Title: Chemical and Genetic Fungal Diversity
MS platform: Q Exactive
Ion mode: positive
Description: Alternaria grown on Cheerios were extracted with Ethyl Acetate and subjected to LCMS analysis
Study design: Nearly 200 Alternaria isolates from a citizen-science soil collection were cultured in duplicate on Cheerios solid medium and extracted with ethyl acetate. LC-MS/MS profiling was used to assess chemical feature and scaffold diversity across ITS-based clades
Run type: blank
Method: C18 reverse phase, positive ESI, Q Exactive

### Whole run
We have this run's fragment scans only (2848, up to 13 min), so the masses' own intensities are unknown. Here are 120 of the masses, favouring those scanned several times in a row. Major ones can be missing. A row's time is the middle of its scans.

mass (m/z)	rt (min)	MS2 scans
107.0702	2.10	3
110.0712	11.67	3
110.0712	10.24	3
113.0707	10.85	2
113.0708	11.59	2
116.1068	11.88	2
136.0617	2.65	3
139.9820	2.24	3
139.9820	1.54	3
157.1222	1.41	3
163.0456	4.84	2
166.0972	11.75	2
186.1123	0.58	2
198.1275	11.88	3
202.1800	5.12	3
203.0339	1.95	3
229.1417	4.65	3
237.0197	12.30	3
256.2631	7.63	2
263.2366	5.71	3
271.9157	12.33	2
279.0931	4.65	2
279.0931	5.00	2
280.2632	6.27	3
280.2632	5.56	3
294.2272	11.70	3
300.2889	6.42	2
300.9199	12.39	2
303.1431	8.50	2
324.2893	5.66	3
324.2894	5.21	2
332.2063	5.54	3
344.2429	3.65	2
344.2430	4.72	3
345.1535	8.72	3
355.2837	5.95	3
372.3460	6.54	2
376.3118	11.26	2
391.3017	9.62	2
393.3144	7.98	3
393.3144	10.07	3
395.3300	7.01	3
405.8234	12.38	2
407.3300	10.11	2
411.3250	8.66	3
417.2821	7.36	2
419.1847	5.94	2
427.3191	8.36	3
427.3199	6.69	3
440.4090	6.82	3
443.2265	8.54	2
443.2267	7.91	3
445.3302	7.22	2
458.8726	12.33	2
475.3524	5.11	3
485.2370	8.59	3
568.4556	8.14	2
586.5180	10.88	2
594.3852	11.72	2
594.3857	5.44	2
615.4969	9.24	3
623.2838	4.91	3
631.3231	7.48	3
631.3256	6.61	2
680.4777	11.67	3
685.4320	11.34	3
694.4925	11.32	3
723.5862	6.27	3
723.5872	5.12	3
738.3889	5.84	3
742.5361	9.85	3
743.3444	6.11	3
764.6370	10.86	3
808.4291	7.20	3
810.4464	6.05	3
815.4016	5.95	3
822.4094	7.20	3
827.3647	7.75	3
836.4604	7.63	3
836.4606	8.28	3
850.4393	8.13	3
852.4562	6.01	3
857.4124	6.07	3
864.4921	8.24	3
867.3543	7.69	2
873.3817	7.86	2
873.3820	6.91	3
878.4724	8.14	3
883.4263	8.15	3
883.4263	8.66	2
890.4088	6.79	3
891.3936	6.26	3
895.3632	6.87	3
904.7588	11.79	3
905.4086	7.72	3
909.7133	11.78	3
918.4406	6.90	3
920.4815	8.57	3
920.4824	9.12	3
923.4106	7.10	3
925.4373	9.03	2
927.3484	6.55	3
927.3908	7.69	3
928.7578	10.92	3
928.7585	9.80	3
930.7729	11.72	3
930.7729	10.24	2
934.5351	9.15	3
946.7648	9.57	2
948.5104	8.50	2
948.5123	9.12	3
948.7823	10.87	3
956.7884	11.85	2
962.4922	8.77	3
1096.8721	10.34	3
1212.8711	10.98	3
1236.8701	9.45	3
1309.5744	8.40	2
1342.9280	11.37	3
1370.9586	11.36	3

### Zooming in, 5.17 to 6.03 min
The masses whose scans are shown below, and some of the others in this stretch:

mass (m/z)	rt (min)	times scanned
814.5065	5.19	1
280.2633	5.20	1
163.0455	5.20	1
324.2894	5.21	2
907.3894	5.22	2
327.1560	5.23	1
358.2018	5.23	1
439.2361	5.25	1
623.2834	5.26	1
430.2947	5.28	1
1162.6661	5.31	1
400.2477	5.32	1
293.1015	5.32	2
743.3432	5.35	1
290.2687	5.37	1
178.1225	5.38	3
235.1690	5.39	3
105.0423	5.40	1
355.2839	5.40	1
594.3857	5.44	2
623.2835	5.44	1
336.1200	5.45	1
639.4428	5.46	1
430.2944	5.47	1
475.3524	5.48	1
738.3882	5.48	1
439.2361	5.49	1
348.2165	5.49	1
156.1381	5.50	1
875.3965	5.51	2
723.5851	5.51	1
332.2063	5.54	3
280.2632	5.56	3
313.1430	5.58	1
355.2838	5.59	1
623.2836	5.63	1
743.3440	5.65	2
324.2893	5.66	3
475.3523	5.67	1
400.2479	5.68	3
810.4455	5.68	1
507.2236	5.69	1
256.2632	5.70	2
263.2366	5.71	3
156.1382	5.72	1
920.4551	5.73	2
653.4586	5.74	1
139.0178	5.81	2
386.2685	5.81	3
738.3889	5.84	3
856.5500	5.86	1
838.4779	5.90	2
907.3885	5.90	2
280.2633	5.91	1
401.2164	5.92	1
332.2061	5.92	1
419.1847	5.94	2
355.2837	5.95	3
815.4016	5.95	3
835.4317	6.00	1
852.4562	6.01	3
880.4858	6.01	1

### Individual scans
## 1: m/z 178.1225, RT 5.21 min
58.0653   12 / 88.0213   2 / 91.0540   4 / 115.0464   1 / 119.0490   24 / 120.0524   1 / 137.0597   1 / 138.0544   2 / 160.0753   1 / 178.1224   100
Composition C11H16NO+; not identified further.
Assigned peaks:
- 58.0653 C3H8N+
- 91.0540 C7H7+ (C4H9NO lost)
- 119.0490 C8H7O+ (C3H9N lost)
- 178.1224 precursor
Ranked candidates for C11H16NO [M]+:
- (3-formylphenyl)methyl-trimethylazanium, C[N+](C)(C)Cc1cccc(C=O)c1, p=18%
- (2-formylphenyl)methyl-trimethylazanium, C[N+](C)(C)Cc1ccccc1C=O, p=18%
- trimethyl(phenacyl)azanium, C[N+](C)(C)CC(=O)c1ccccc1, p=16%
- (4-formylphenyl)methyl-trimethylazanium, C[N+](C)(C)Cc1ccc(C=O)cc1, p=4%
- none of these, p=44%

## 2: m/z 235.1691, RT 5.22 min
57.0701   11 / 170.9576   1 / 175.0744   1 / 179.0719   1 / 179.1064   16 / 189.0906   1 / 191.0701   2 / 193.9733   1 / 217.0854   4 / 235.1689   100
C15H23O2+; most likely C15H22O2 as [M+H]+. No structure assigned.
Assigned peaks:
- 57.0701 C4H9+
- 179.1064 C11H15O2+ (C4H8 lost)
- 235.1689 precursor
Ranked candidates for C15H22O2 [M+H]+:
- 3,5-Ditert-butyl-4-hydroxybenzaldehyde, CC(C)(C)c1cc(C=O)cc(C(C)(C)C)c1O, p=37%
- 3,5-Di-tert-butylsalicylaldehyde, CC(C)(C)c1cc(C=O)c(O)c(C(C)(C)C)c1, p=19%
- 3,5-Di-tert-butylbenzoic acid, CC(C)(C)c1cc(C(=O)O)cc(C(C)(C)C)c1, p=4%
- none of these, p=40%

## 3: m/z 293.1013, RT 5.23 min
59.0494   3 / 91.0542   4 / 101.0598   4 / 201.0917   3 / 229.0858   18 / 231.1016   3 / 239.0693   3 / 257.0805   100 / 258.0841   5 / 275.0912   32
C15H16O6, seen as [M+H]+. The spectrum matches Altenuene, COc1cc(O)c2c(c1)C1=CC(O)C(O)CC1(C)OC2=O (MSI level 2).
Assigned peaks:
- 229.0858 C14H13O3+ (CH2O2 + H2O lost)
- 231.1016 C14H15O3+ (CH2O3 lost)
- 239.0693 C15H11O3+ (3 H2O lost)
- 257.0805 C15H13O4+ (2 H2O lost)
- 275.0912 C15H15O5+ (H2O lost)

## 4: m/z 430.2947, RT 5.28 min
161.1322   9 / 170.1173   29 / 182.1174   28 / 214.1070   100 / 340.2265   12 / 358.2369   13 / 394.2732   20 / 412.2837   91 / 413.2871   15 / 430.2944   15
C26H39NO4, [M+H]+, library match (level 2). SMILES Oc1c(C(=O)C2C3C(C)CC(C)CC3C=CC2C2(C)OC2C)c(O)c(C(C)CC)n1C.
Assigned peaks:
- 161.1322 C12H17+
- 170.1173 C9H16NO2+ (*c1c(O)c(C(C)CC)n(C)c1O)
- 182.1174 C10H16NO2+
- 214.1070 C10H16NO4+
- 340.2265 C22H30NO2+ (C4H10O2 lost)
- 358.2369 C22H32NO3+ (*C1C=CC2CC(C)CC(C)C2C1C(=O)c1c(O)c(C(C)CC)n(C)c1O)
- 394.2732 C26H36NO2+ (2 H2O lost)
- 412.2837 C26H38NO3+ (H2O lost)
- 430.2944 precursor

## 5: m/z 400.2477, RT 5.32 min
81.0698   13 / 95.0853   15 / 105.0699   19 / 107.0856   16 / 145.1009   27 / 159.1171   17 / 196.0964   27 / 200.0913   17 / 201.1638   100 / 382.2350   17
Level 3: C24H33NO4 | [M+H]+ | Altersetin or isomer | CC=CC=CC1C=CC2CC(C)CCC2C1(C)C(O)=C1C(=O)C(C(C)O)N=C1O Alternative with the same formula: CC=CC=CC1C=CC2CC(C)CCC2C1(C)C(=O)c1c(O)[nH]c(C(C)O)c1O.
Assigned peaks:
- 81.0698 C6H9+
- 95.0853 C7H11+
- 105.0699 C8H9+
- 107.0856 C8H11+
- 145.1009 C11H13+
- 159.1171 C12H15+
- 196.0964 C10H14NO3+
- 201.1638 C15H21+

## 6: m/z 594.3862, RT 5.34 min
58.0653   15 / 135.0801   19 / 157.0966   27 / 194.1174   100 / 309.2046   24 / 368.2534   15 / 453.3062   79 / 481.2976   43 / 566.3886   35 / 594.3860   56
C30H52N5O7+; most likely C30H51N5O7 as [M+H]+. No structure assigned. Class: Peptidomimetics.
Assigned peaks:
- 58.0653 C3H8N+
- 135.0801 C9H11O+
- 157.0966 C7H13N2O2+
- 194.1174 C11H16NO2+
- 368.2534 C19H34N3O4+
- 453.3062 C23H41N4O5+
- 566.3886 C29H52N5O6+ (CO lost)
- 594.3860 precursor
Ranked candidates for C30H51N5O7 [M+H]+:
- Destruxin B, CCC(C)C1N=C(O)C2CCCN2C(=O)C(CC(C)C)OC(=O)CCN=C(O)C(C)N(C)C(=O)C(C(C)C)N(C)C1=O, p=11%
- Bursaphelocide-B, CCC(C)C1N=C(O)C2CCCN2C(=O)C(C(C)CC)OC(=O)CCN=C(O)C(C)N(C)C(=O)C(C(C)C)N(C)C1=O, p=4%
- none of these, p=85%

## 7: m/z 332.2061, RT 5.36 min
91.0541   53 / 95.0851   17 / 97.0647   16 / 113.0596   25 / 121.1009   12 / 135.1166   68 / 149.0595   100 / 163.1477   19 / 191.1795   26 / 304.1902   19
Level 4: C16H30NO6+.
Assigned peaks:
- 91.0541 C7H7+
- 95.0851 C7H11+
- 97.0647 C6H9O+
- 113.0596 C6H9O2+
- 121.1009 C9H13+
- 135.1166 C10H15+
- 149.0595 C9H9O2+
- 163.1477 C12H19+
- 191.1795 C14H23+

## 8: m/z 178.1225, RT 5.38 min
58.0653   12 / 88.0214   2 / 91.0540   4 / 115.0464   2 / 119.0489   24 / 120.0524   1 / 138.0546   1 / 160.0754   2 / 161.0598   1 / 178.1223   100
Composition C11H16NO+; not identified further.
Assigned peaks:
- 58.0653 C3H8N+
- 91.0540 C7H7+ (C4H9NO lost)
- 119.0489 C8H7O+ (C3H9N lost)
- 178.1223 precursor
Ranked candidates for C11H16NO [M]+:
- (3-formylphenyl)methyl-trimethylazanium, C[N+](C)(C)Cc1cccc(C=O)c1, p=18%
- (2-formylphenyl)methyl-trimethylazanium, C[N+](C)(C)Cc1ccccc1C=O, p=18%
- trimethyl(phenacyl)azanium, C[N+](C)(C)CC(=O)c1ccccc1, p=16%
- (4-formylphenyl)methyl-trimethylazanium, C[N+](C)(C)Cc1ccc(C=O)cc1, p=4%
- none of these, p=44%

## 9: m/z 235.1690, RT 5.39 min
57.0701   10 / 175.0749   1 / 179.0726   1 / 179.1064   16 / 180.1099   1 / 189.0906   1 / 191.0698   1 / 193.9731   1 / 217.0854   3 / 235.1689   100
C15H23O2+; most likely C15H22O2 as [M+H]+. No structure assigned.
Assigned peaks:
- 57.0701 C4H9+
- 179.1064 C11H15O2+ (C4H8 lost)
- 235.1689 precursor
Ranked candidates for C15H22O2 [M+H]+:
- 3,5-Ditert-butyl-4-hydroxybenzaldehyde, CC(C)(C)c1cc(C=O)cc(C(C)(C)C)c1O, p=37%
- 3,5-Di-tert-butylsalicylaldehyde, CC(C)(C)c1cc(C=O)c(O)c(C(C)(C)C)c1, p=19%
- 3,5-Di-tert-butylbenzoic acid, CC(C)(C)c1cc(C(=O)O)cc(C(C)(C)C)c1, p=4%
- none of these, p=40%

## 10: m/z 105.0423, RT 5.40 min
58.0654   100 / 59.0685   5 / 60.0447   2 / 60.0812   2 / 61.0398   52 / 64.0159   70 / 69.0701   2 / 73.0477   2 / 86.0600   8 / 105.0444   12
No annotation.

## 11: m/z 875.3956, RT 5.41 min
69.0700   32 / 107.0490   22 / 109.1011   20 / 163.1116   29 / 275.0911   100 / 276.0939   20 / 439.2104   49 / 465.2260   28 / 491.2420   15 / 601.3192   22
Low-mass fragments fit 163.1116 C11H15O+, 109.1011 C8H13+, 107.0490 C7H7O+, 69.0700 C5H9+.

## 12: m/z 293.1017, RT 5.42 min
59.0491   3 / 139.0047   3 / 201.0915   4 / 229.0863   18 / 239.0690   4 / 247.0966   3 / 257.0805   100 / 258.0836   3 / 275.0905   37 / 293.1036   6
Level 2: Altenuene | C15H16O6 | [M+H]+ | COc1cc(O)c2c(c1)C1=CC(O)C(O)CC1(C)OC2=O.
Assigned peaks:
- 229.0863 C14H13O3+ (CH2O2 + H2O lost)
- 239.0690 C15H11O3+ (3 H2O lost)
- 247.0966 C14H15O4+ (CH2O2 lost)
- 257.0805 C15H13O4+ (2 H2O lost)
- 275.0905 C15H15O5+ (H2O lost)
- 293.1036 precursor

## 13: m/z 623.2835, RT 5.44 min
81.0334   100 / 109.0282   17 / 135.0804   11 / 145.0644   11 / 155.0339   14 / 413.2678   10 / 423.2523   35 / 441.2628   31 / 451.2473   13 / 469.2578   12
Candidate ion formulas, none certain: C35H43O10+, score 0.68. The first would be C35H42O10 as [M+H]+. Under C35H43O10+: assigned ions: 469.2578 C28H37O6+, 451.2473 C28H35O5+, 441.2628 C27H37O5+, 423.2523 C27H35O4+, 413.2678 C26H37O4+, 155.0339 C7H7O4+, 145.0644 C10H9O+, 135.0804 C9H11O+, 109.0282 C6H5O2+, 81.0334 C5H5O+.

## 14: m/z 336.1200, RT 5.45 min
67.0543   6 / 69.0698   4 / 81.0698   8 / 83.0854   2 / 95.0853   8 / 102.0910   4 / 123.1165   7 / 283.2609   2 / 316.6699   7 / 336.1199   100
[M+Na]+ of C18H19NO4, probably Coumarin 314, CCOC(=O)c1cc2cc3c4c(c2oc1=O)CCCN4CCC3. This ion alone may not settle the call.
Assigned peaks:
- 67.0543 C5H7+
- 69.0698 C5H9+
- 81.0698 C6H9+
- 83.0854 C6H11+
- 95.0853 C7H11+
- 102.0910 C5H12NO+
- 123.1165 C9H15+
- 336.1199 precursor

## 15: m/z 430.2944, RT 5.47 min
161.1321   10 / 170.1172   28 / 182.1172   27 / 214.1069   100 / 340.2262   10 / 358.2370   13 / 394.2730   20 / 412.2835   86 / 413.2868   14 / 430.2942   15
Level 2: C26H39NO4 | [M+H]+ | CCC(C)c1c(O)c(C(=O)C2C3C(C)CC(C)CC3C=CC2C2(C)OC2C)c(O)n1C.
Assigned peaks:
- 161.1321 C12H17+
- 170.1172 C9H16NO2+ (*c1c(O)c(C(C)CC)n(C)c1O)
- 182.1172 C10H16NO2+
- 214.1069 C10H16NO4+
- 340.2262 C22H30NO2+ (C4H10O2 lost)
- 358.2370 C22H32NO3+ (*C1C=CC2CC(C)CC(C)C2C1C(=O)c1c(O)c(C(C)CC)n(C)c1O)
- 394.2730 C26H36NO2+ (2 H2O lost)
- 412.2835 C26H38NO3+ (H2O lost)
- 430.2942 precursor

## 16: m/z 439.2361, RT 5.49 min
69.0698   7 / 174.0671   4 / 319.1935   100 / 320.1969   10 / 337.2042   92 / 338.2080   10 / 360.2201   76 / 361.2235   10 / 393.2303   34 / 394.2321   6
Mass differences fit CH2O2 to 393.2303. Low-mass fragments fit 69.0698 C5H9+. Candidate ion formulas, none certain: C21H35N4O4S+, score 0.15.

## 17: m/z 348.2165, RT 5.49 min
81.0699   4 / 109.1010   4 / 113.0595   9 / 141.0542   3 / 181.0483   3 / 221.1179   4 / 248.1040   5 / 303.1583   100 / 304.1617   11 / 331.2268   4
Composition C20H30NO4+; not identified further.
Assigned peaks:
- 81.0699 C6H9+
- 113.0595 C6H9O2+
- 221.1179 C13H17O3+
- 303.1583 C18H23O4+ (C2H7N lost)

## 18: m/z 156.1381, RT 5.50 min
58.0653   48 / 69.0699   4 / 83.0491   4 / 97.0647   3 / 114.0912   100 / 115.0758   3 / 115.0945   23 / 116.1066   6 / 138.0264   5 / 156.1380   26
C9H18NO+; most likely C9H17NO as [M+H]+. No structure assigned.
Assigned peaks:
- 58.0653 C3H8N+ (C6H10O lost)
- 114.0912 C6H12NO+ (C3H6 lost)
- 116.1066 C6H14NO+ (C3H4 lost)
- 156.1380 precursor

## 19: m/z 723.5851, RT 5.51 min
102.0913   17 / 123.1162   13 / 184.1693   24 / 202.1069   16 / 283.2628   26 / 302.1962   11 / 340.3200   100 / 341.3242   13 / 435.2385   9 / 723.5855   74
Tentative composition C42H79N2O7+.
Assigned peaks:
- 102.0913 C5H12NO+
- 123.1162 C9H15+
- 184.1693 C11H22NO+
- 202.1069 C9H16NO4+
- 283.2628 C18H35O2+
- 302.1962 C15H28NO5+
- 340.3200 C21H42NO2+
- 723.5855 precursor

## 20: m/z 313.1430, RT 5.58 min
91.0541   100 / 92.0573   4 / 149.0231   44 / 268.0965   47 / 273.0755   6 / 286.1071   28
Likely Benzyl butyl phthalate, CCCCOC(=O)c1ccccc1C(=O)OCc1ccccc1 or a close isomer (C19H20O4, [M+H]+).
Assigned peaks:
- 91.0541 C7H7+
- 149.0231 C8H5O3+

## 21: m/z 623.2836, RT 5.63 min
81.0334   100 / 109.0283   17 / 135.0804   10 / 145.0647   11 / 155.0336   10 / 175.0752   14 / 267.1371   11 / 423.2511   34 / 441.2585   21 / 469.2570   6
Candidate ion formulas, none certain: C35H43O10+, score 0.66. The first would be C35H42O10 as [M+H]+. Under C35H43O10+: peaks explained: 469.2570 C28H37O6+, 441.2585 C34H33+, 423.2511 C27H35O4+, 267.1371 C18H19O2+, 175.0752 C11H11O2+, 155.0336 C7H7O4+, 145.0647 C10H9O+, 135.0804 C9H11O+, 109.0283 C6H5O2+, 81.0334 C5H5O+.

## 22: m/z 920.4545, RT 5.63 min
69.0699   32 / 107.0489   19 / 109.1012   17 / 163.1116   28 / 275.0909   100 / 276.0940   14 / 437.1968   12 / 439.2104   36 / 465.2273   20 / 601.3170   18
Low-mass fragments fit 163.1116 C11H15O+, 109.1012 C8H13+, 107.0489 C7H7O+, 69.0699 C5H9+.

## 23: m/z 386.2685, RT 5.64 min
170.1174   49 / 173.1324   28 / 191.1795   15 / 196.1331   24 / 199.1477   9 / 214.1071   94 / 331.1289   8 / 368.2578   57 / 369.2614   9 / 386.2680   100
C24H36NO3+; most likely C24H35NO3 as [M+H]+. No structure assigned.
Assigned peaks:
- 170.1174 C9H16NO2+
- 173.1324 C13H17+
- 191.1795 C14H23+
- 196.1331 C11H18NO2+
- 199.1477 C15H19+
- 368.2578 C24H34NO2+ (H2O lost)
- 386.2680 precursor

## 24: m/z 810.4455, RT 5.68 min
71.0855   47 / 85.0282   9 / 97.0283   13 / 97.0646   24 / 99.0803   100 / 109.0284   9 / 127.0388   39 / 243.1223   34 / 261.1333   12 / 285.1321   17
C38H68NO17+; most likely C38H64O17 as [M+NH4]+. No structure assigned.
Assigned peaks:
- 71.0855 C5H11+
- 85.0282 C4H5O2+
- 97.0283 C5H5O2+
- 97.0646 C6H9O+
- 99.0803 C6H11O+
- 109.0284 C6H5O2+
- 127.0388 C6H7O3+
- 243.1223 C12H19O5+
- 261.1333 C12H21O6+
- 285.1321 C14H21O6+

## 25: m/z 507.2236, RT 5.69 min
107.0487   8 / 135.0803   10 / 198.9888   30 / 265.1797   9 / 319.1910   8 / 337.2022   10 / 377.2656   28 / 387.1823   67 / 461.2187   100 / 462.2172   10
Mass differences fit CH2O2 to 461.2187. Low-mass fragments fit 135.0803 C9H11O+, 107.0487 C7H7O+. Candidate ion formulas, none certain: C22H36N4NaO6S+, score 0.10.

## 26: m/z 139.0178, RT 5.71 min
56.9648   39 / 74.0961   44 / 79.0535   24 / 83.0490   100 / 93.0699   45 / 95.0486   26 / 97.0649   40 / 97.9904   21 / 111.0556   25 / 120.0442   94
Probably not a sample metabolite as such: calcium adduct ion, CaC4H7N2O+. A better scan would help confirm this.

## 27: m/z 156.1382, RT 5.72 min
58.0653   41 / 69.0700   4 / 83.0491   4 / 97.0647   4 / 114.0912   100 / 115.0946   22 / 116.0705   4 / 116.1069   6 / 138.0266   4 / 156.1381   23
C9H18NO+; most likely C9H17NO as [M+H]+. No structure assigned.
Assigned peaks:
- 58.0653 C3H8N+ (C6H10O lost)
- 69.0700 C5H9+ (C4H9NO lost)
- 83.0491 C5H7O+ (C4H11N lost)
- 97.0647 C6H9O+ (C3H9N lost)
- 114.0912 C6H12NO+ (C3H6 lost)
- 116.1069 C6H14NO+ (C3H4 lost)
- 156.1381 precursor

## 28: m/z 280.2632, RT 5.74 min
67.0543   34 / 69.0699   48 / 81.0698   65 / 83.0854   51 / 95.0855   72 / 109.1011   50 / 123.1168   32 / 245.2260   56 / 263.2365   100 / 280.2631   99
Tentatively the lipid FA 18:2 amide (C18H33NO, [M+H]+).
Assigned peaks:
- 67.0543 C5H7+
- 69.0699 C5H9+
- 81.0698 C6H9+
- 83.0854 C6H11+
- 95.0855 C7H11+
- 109.1011 C8H13+
- 123.1168 C9H15+
- 245.2260 C18H29+ (H2O + NH3 lost)
- 263.2365 C18H31O+ (NH3 lost)
- 280.2631 precursor

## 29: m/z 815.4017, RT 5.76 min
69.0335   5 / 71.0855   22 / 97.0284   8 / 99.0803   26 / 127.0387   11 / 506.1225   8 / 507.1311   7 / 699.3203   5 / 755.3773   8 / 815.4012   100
C38H64NaO17+; most likely C38H64O17 as [M+Na]+. No structure assigned. This ion alone may not settle the call.
Assigned peaks:
- 69.0335 C4H5O+
- 71.0855 C5H11+
- 97.0284 C5H5O2+
- 99.0803 C6H11O+
- 127.0387 C6H7O3+
- 506.1225 C18H27NaO15+•
- 507.1311 C18H28NaO15+
- 699.3203 C32H52NaO15+
- 815.4012 precursor

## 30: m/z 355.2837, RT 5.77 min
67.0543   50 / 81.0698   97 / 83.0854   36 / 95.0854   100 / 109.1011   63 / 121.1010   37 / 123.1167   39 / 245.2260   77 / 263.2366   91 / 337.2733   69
C21H39O4+; most likely C21H38O4 as [M+H]+. No structure assigned.
Assigned peaks:
- 67.0543 C5H7+
- 81.0698 C6H9+
- 83.0854 C6H11+
- 95.0854 C7H11+
- 109.1011 C8H13+
- 121.1010 C9H13+
- 123.1167 C9H15+
- 245.2260 C18H29+
- 263.2366 C18H31O+ (C3H8O3 lost)
- 337.2733 C21H37O3+ (H2O lost)

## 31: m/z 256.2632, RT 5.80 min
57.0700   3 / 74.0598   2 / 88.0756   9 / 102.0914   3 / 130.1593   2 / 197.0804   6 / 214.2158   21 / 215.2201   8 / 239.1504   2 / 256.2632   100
C16H34NO+; most likely C16H33NO as [M+H]+. No structure assigned.
Assigned peaks:
- 57.0700 C4H9+
- 74.0598 C3H8NO+
- 88.0756 C4H10NO+
- 102.0914 C5H12NO+
- 130.1593 C8H20N+
- 214.2158 C13H28NO+ (C3H6 lost)
- 256.2632 precursor
Ranked candidates for C16H33NO [M+H]+:
- N-propan-2-yltridecanamide, CCCCCCCCCCCCC(=O)NC(C)C, p=24%
- N-propyltridecanamide, CCCCCCCCCCCCC(=O)NCCC, p=9%
- 10-methyl-N-propan-2-yldodecanamide, CCC(C)CCCCCCCCC(=O)NC(C)C, p=4%
- 11-methyl-N-propan-2-yldodecanamide, CC(C)CCCCCCCCCC(=O)NC(C)C, p=3%
- none of these, p=60%

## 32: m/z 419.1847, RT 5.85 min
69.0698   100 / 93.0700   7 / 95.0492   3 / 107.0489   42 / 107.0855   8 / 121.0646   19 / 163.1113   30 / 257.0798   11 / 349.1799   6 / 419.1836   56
Candidate ion formulas, none certain: C26H27O5+, score 0.86. Under C26H27O5+: assigned ions: 349.1799 C23H25O3+, 257.0798 C15H13O4+, 163.1113 C11H15O+, 121.0646 C8H9O+, 107.0855 C8H11+, 107.0489 C7H7O+, 93.0700 C7H9+, 69.0698 C5H9+.

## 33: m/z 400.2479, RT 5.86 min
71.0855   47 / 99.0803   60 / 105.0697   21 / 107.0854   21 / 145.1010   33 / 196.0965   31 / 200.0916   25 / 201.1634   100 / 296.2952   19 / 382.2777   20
C24H34NO4+; most likely C24H33NO4 as [M+H]+. No structure assigned.
Assigned peaks:
- 71.0855 C5H11+
- 99.0803 C6H11O+
- 105.0697 C8H9+
- 107.0854 C8H11+
- 145.1010 C11H13+
- 196.0965 C10H14NO3+
- 200.0916 C9H14NO4+
- 201.1634 C15H21+
Ranked candidates for C24H33NO4 [M+H]+:
- CC=CC=CC1C=CC2CC(C)CCC2C1(C)C(=O)C1C(=O)NC(C(C)O)C1=O, p=29%
- CC=CC=CC1C=CC2CC(C)CCC2C1(C)C(O)=C1C(=O)C(CO)N(C)C1=O, p=20%
- none of these, p=51%

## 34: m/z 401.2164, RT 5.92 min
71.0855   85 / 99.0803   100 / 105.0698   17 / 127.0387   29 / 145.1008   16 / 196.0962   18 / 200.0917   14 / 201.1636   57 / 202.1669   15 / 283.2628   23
C20H33O8+; most likely C20H32O8 as [M+H]+. No structure assigned.
Assigned peaks:
- 71.0855 C5H11+
- 99.0803 C6H11O+
- 105.0698 C8H9+
- 127.0387 C6H7O3+
- 145.1008 C11H13+
- 201.1636 C15H21+

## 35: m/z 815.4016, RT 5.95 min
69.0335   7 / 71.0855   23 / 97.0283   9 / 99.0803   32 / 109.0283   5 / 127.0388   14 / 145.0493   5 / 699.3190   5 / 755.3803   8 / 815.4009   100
C38H64NaO17+; most likely C38H64O17 as [M+Na]+. No structure assigned. This ion alone may not settle the call.
Assigned peaks:
- 69.0335 C4H5O+
- 71.0855 C5H11+
- 97.0283 C5H5O2+
- 99.0803 C6H11O+
- 109.0283 C6H5O2+
- 127.0388 C6H7O3+
- 145.0493 C6H9O4+
- 699.3190 C32H52NaO15+
- 755.3803 C36H60NaO15+ (C2H4O2 lost)
- 815.4009 precursor

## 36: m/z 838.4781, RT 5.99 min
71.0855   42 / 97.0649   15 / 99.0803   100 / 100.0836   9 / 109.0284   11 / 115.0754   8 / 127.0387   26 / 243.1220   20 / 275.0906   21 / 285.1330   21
C40H72NO17+; most likely C40H68O17 as [M+NH4]+. No structure assigned.
Assigned peaks:
- 71.0855 C5H11+
- 97.0649 C6H9O+
- 99.0803 C6H11O+
- 109.0284 C6H5O2+
- 115.0754 C6H11O2+
- 127.0387 C6H7O3+
- 243.1220 C12H19O5+
- 275.0906 C15H15O5+
- 285.1330 C14H21O6+

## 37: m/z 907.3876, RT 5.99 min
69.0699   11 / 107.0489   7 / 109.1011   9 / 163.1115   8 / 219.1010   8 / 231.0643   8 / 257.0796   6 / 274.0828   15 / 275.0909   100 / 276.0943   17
Low-mass fragments fit 163.1115 C11H15O+, 109.1011 C8H13+, 107.0489 C7H7O+, 69.0699 C5H9+.

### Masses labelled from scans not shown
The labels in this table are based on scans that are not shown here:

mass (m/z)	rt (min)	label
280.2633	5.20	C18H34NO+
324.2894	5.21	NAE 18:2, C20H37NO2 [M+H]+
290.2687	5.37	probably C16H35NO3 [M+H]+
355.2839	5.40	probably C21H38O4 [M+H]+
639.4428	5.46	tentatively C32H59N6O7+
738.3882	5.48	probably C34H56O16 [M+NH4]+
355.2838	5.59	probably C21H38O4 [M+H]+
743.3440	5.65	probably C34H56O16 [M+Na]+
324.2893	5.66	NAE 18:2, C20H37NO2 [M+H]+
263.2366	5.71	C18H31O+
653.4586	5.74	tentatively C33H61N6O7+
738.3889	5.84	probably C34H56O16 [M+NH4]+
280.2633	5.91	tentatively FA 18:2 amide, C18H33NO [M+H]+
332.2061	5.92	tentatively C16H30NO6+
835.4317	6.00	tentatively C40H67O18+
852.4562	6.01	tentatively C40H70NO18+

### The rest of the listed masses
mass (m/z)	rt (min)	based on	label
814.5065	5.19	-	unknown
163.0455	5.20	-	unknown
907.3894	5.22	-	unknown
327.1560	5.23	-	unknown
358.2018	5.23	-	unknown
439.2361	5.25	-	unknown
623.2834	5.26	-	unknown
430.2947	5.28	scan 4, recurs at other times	putatively CCC(C)c1c(O)c(C(=O)C2C3C(C)CC(C)CC3C=CC2C2(C)OC2C)c(O)n1C, C26H39NO4 [M+H]+ (perhaps background, or a peak's tail)
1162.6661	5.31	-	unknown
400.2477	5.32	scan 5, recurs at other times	tentatively Altersetin or an isomer, C24H33NO4 [M+H]+ (perhaps background, or a peak's tail)
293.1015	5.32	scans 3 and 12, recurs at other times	putatively Altenuene, C15H16O6 [M+H]+ (perhaps background, or a peak's tail)
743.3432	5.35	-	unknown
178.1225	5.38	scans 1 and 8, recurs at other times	C11H16NO+ (perhaps background, or a peak's tail)
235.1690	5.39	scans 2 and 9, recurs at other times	probably C15H22O2 [M+H]+ (perhaps background, or a peak's tail)
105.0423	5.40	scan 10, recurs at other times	unknown (perhaps background, or a peak's tail)
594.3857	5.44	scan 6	probably C30H51N5O7 [M+H]+
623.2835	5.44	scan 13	unknown
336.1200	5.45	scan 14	likely Coumarin 314, C18H19NO4 [M+Na]+, usually a lab contaminant
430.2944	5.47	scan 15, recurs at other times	putatively CCC(C)c1c(O)c(C(=O)C2C3C(C)CC(C)CC3C=CC2C2(C)OC2C)c(O)n1C, C26H39NO4 [M+H]+ (perhaps background, or a peak's tail)
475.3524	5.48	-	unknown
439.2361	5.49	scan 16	unknown
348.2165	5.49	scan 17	C20H30NO4+
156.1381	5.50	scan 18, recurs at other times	probably C9H17NO [M+H]+ (perhaps background, or a peak's tail)
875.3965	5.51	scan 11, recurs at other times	unknown (perhaps background, or a peak's tail)
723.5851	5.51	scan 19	tentatively C42H79N2O7+
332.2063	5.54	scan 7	C16H30NO6+
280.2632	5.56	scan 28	tentatively FA 18:2 amide, C18H33NO [M+H]+
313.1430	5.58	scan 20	likely Benzyl butyl phthalate or an isomer, C19H20O4 [M+H]+, usually a lab contaminant
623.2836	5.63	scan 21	unknown
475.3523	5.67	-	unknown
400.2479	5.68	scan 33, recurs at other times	probably C24H33NO4 [M+H]+ (perhaps background, or a peak's tail)
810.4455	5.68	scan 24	probably C38H64O17 [M+NH4]+
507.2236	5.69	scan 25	unknown
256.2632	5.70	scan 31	probably C16H33NO [M+H]+
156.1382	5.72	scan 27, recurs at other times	probably C9H17NO [M+H]+ (perhaps background, or a peak's tail)
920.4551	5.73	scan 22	unknown
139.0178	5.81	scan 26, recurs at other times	probably a calcium adduct ion (perhaps background, or a peak's tail)
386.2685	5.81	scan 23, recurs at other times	probably C24H35NO3 [M+H]+ (perhaps background, or a peak's tail)
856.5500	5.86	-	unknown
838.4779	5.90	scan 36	probably C40H68O17 [M+NH4]+
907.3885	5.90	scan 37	unknown
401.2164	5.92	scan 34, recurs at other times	probably C20H32O8 [M+H]+ (perhaps background, or a peak's tail)
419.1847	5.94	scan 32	unknown
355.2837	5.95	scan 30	probably C21H38O4 [M+H]+
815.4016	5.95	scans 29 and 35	probably C38H64O17 [M+Na]+
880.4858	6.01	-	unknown